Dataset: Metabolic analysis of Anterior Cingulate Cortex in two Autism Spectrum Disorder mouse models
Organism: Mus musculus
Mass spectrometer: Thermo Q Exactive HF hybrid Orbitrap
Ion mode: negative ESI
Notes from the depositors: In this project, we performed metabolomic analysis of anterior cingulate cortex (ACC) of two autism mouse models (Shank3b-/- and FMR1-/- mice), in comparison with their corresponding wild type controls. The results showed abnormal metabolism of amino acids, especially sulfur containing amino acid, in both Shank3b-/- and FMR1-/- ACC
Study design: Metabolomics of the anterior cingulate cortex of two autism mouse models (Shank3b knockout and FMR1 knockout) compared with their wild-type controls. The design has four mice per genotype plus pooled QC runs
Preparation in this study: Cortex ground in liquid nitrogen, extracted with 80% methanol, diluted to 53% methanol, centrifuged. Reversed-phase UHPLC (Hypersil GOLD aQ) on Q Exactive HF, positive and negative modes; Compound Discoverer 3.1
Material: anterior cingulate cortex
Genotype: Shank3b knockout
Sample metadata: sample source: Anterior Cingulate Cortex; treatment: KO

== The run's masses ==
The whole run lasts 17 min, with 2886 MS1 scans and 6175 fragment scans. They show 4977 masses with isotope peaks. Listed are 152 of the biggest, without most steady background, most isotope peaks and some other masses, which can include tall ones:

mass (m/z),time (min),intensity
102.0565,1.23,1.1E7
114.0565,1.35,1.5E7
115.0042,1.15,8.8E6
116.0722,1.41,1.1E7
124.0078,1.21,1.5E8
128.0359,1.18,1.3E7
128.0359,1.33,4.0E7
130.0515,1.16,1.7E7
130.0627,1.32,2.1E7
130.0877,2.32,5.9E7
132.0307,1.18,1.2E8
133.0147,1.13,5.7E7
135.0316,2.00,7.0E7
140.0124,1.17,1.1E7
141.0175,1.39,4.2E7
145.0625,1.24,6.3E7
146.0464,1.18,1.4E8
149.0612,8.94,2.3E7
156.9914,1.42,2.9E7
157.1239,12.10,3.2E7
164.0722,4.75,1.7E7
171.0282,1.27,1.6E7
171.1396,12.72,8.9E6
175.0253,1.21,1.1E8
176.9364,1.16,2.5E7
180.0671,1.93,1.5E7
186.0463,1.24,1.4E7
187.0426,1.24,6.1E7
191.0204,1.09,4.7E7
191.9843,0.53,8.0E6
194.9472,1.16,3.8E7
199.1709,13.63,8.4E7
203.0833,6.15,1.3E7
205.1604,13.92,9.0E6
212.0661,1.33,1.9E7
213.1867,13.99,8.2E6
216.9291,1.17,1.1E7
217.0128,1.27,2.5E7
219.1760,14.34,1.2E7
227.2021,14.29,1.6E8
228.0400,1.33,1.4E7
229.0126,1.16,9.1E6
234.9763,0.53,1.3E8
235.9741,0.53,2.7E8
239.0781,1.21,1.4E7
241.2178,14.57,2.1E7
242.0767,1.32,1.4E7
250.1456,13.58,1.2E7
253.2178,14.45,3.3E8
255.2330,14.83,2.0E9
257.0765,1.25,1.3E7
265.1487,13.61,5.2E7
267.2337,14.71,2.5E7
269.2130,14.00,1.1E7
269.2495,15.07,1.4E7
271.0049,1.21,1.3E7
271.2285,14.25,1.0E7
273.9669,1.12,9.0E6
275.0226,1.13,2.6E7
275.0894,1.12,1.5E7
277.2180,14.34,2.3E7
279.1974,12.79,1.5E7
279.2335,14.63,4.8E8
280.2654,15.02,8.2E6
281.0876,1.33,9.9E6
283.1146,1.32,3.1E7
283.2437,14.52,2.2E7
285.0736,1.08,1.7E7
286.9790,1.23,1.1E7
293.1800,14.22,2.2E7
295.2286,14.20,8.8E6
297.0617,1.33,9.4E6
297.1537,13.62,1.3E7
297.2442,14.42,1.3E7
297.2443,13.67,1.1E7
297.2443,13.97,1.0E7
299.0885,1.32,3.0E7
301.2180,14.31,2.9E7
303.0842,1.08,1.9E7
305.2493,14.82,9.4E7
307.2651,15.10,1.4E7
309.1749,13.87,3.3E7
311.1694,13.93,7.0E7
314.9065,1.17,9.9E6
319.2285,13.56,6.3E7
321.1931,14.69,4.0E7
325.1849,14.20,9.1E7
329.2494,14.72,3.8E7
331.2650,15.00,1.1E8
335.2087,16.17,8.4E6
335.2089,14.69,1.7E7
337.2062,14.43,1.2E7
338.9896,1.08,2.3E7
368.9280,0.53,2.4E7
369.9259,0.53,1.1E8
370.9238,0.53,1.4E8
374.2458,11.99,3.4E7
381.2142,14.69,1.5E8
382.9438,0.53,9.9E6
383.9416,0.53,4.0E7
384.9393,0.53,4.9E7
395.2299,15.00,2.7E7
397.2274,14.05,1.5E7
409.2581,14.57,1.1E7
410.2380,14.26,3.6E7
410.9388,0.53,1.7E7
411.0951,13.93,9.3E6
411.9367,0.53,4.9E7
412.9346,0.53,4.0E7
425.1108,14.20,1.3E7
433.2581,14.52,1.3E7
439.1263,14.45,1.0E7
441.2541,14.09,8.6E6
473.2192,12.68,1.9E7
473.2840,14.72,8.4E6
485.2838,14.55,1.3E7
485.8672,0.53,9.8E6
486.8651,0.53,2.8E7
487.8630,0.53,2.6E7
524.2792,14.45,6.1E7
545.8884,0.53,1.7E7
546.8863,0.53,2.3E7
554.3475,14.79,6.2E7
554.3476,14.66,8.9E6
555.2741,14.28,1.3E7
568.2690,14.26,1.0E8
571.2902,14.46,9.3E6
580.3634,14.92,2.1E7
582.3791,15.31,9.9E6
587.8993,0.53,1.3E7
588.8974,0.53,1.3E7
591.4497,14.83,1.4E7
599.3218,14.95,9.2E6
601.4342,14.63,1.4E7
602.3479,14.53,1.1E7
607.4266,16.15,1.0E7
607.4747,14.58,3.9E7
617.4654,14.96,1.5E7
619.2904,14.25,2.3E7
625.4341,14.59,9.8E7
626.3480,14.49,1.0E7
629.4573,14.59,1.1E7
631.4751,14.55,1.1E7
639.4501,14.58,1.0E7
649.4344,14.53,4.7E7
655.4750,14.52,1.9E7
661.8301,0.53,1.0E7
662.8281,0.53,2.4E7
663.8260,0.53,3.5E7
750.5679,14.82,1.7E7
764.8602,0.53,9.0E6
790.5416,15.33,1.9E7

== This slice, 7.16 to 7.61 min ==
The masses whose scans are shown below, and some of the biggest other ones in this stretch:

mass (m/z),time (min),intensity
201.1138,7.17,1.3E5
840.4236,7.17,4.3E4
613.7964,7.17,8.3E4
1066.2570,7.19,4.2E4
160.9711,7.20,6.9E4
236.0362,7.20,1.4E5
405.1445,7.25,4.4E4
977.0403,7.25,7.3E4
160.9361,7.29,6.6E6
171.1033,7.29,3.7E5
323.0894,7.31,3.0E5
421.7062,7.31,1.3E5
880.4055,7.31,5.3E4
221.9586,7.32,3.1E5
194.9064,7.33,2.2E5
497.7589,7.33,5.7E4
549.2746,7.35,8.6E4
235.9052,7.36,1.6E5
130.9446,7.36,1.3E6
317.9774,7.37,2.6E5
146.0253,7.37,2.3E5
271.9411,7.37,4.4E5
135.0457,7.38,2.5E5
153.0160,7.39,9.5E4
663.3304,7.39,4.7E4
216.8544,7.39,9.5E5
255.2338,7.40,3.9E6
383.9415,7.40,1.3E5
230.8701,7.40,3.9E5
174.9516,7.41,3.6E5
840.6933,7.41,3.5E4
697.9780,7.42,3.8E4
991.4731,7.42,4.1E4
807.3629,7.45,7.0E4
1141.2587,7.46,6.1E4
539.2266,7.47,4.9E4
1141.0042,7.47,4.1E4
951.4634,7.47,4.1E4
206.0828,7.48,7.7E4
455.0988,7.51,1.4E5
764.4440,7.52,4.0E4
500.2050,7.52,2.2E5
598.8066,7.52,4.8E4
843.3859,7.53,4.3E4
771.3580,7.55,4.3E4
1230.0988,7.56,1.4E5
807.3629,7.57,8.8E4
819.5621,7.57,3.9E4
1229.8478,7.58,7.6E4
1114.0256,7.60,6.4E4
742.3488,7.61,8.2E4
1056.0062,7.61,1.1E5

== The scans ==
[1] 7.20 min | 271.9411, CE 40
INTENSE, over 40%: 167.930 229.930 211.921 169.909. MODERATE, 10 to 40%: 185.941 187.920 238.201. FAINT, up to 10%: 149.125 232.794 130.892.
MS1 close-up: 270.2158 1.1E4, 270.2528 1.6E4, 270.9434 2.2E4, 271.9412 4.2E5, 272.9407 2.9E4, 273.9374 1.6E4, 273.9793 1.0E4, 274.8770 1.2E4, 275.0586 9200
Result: Reads as inorganic or metal-containing ion.

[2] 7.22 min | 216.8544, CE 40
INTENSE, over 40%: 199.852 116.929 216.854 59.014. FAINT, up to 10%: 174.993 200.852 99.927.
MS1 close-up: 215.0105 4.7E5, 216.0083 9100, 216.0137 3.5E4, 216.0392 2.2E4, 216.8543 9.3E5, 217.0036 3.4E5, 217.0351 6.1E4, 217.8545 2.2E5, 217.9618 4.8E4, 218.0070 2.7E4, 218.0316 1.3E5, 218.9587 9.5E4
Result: Reads as inorganic or metal-containing ion.

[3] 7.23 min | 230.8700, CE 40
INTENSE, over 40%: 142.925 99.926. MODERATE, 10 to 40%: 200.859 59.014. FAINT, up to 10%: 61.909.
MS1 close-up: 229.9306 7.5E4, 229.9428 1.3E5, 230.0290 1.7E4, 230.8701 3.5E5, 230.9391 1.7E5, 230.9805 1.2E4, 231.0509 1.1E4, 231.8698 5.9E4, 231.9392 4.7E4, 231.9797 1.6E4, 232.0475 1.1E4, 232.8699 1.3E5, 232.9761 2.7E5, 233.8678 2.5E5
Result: Reads as inorganic or metal-containing ion.

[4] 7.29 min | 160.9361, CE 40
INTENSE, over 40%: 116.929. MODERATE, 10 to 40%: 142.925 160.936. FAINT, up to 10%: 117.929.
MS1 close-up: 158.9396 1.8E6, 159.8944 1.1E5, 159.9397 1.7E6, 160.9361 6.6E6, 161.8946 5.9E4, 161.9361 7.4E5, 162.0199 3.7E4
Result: Reads as inorganic or metal-containing ion.

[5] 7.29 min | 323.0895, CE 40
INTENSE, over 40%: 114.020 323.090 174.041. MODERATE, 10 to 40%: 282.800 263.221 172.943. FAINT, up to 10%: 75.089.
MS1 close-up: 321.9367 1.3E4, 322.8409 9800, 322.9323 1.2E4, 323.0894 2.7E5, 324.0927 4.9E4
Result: Ranked ion formulas (unconfirmed): C14H15N2O7-, score 0.79. Top candidate: [M-H]- of C14H16N2O7. If C14H15N2O7-: fragments: 174.041 C6H8NO5-, 114.020 C4H4NO3-.

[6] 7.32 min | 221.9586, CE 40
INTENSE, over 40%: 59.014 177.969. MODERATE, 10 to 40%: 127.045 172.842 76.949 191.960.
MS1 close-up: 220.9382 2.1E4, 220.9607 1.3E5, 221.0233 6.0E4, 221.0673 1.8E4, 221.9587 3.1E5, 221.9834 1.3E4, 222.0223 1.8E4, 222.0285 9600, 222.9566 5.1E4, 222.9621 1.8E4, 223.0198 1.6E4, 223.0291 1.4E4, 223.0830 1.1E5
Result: Neutral losses: CO2 to 177.969.

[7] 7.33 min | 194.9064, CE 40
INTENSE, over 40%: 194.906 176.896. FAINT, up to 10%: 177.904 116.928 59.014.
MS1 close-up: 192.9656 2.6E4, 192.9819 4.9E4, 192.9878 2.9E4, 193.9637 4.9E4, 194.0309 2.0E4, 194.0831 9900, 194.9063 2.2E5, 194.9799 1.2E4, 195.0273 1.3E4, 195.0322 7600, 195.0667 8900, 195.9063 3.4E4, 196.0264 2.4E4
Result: Reads as inorganic or metal-containing ion.

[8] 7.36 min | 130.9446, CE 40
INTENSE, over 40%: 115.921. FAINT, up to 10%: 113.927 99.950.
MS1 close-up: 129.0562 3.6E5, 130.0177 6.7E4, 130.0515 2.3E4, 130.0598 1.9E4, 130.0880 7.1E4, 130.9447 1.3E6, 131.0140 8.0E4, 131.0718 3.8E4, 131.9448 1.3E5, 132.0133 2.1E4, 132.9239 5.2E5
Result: Reads as inorganic or metal-containing ion. A better scan would help confirm this.

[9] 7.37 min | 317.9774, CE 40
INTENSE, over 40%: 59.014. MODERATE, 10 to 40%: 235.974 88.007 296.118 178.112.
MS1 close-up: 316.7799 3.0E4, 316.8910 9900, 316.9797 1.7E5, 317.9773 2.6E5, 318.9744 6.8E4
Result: Probably not a sample metabolite as such: salt cluster ion, C6H11NO8PNaK-. A better scan would help confirm this.

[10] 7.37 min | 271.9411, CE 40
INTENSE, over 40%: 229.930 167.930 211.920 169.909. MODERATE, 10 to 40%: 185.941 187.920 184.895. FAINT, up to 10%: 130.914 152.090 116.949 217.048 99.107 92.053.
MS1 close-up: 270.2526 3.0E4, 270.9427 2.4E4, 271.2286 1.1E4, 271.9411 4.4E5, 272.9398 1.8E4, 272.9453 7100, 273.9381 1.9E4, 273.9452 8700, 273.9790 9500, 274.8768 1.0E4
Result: Reads as inorganic or metal-containing ion.

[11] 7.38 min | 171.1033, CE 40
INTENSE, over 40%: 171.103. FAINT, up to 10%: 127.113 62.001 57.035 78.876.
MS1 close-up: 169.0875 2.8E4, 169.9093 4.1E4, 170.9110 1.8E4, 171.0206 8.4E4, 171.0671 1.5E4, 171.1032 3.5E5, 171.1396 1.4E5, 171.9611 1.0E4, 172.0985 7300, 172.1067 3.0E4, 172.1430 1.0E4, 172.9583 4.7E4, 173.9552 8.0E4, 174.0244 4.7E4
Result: Composition C9H15O3-; not identified further.
Peak assignments: 171.103 = C9H15O3- precursor | 127.113 = C8H15O- loss of CO2 | 57.035 = C3H5O-

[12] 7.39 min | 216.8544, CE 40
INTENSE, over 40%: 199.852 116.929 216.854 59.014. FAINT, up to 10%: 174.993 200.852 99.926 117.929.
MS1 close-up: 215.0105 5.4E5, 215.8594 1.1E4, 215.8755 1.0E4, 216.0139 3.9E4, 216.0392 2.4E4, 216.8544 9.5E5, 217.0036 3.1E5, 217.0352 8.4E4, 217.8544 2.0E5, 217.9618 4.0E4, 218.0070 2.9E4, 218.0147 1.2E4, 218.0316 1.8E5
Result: Reads as inorganic or metal-containing ion.

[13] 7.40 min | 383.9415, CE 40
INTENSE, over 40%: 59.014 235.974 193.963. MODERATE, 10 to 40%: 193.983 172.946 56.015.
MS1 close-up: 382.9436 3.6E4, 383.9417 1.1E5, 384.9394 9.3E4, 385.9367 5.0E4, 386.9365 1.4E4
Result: Reads as inorganic or metal-containing ion. A better scan would help confirm this.

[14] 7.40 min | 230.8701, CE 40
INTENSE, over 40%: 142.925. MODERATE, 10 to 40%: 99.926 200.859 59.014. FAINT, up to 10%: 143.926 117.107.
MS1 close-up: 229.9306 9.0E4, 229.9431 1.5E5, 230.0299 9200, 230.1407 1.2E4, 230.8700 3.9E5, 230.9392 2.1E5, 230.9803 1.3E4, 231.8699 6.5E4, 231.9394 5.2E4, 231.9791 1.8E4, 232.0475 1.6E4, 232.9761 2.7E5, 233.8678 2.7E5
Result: Reads as inorganic or metal-containing ion.

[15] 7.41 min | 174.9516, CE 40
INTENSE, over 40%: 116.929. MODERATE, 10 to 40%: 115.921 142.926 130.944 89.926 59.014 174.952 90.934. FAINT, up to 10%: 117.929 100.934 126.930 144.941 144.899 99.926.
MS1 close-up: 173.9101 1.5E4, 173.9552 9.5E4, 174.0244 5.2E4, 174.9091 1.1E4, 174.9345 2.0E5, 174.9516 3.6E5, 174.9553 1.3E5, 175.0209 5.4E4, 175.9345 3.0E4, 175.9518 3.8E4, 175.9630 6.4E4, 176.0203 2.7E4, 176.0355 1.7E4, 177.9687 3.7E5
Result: Reads as inorganic or metal-containing ion. The spectrum may be mixed.

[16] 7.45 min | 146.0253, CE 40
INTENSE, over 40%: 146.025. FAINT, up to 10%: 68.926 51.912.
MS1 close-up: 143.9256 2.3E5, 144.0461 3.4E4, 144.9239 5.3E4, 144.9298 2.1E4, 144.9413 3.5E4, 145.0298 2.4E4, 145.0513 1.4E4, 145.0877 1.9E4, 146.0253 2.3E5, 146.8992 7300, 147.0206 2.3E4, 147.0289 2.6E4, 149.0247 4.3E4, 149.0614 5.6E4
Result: Tentative composition C8H4NO2-. A better scan would help confirm this.

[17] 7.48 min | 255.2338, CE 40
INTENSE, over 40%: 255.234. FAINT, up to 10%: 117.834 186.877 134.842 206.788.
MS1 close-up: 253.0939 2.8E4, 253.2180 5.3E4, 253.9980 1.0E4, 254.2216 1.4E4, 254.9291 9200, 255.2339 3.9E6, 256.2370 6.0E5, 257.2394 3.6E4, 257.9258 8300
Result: Composition C16H31O2-; not identified further.

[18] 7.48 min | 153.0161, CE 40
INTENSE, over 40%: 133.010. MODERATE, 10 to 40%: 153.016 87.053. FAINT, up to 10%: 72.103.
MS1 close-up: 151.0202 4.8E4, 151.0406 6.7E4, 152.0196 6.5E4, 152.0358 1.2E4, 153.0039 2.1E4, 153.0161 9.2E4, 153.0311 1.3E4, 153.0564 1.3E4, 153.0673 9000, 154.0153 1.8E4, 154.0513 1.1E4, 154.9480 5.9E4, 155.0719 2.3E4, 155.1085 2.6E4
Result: Tentative composition C8H3F2O-.

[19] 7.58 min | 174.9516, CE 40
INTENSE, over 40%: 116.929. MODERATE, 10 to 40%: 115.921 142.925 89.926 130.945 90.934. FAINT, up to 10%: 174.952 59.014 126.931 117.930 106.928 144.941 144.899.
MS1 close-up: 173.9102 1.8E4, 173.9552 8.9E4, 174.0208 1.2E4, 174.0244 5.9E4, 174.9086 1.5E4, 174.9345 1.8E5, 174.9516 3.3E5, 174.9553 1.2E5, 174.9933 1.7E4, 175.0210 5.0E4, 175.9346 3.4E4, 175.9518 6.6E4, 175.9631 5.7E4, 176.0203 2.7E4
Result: Reads as inorganic or metal-containing ion. The spectrum may be mixed.

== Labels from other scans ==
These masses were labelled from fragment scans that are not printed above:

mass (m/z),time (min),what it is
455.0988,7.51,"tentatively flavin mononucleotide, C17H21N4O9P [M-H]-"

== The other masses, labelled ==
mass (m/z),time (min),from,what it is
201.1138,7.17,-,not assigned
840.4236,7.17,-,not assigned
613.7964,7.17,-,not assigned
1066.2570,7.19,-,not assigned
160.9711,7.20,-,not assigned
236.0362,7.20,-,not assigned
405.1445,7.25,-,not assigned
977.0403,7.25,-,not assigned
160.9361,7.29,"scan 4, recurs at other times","probably an inorganic or metal-containing ion (perhaps background, or a peak's tail)"
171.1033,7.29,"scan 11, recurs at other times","C9H15O3- (perhaps background, or a peak's tail)"
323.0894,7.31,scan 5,not assigned
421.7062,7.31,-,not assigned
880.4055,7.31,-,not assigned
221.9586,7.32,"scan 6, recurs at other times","not assigned (perhaps background, or a peak's tail)"
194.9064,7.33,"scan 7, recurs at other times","probably an inorganic or metal-containing ion (perhaps background, or a peak's tail)"
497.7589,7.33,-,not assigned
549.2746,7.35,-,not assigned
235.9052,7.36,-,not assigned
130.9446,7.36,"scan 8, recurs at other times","probably an inorganic or metal-containing ion (perhaps background, or a peak's tail)"
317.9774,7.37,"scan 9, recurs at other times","probably a salt cluster ion (perhaps background, or a peak's tail)"
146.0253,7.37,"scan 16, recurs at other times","tentatively C8H4NO2- (perhaps background, or a peak's tail)"
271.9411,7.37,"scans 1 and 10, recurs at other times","probably an inorganic or metal-containing ion (perhaps background, or a peak's tail)"
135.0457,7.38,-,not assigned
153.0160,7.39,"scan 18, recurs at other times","tentatively C8H3F2O- (perhaps background, or a peak's tail)"
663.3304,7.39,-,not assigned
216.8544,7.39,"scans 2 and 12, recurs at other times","probably an inorganic or metal-containing ion (perhaps background, or a peak's tail)"
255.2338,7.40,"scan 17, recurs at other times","probably C16H31O2- (perhaps background, or a peak's tail)"
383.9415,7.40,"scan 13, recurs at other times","probably an inorganic or metal-containing ion (perhaps background, or a peak's tail)"
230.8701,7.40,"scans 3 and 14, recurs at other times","probably an inorganic or metal-containing ion (perhaps background, or a peak's tail)"
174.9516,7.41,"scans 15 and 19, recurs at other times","probably an inorganic or metal-containing ion (perhaps background, or a peak's tail)"
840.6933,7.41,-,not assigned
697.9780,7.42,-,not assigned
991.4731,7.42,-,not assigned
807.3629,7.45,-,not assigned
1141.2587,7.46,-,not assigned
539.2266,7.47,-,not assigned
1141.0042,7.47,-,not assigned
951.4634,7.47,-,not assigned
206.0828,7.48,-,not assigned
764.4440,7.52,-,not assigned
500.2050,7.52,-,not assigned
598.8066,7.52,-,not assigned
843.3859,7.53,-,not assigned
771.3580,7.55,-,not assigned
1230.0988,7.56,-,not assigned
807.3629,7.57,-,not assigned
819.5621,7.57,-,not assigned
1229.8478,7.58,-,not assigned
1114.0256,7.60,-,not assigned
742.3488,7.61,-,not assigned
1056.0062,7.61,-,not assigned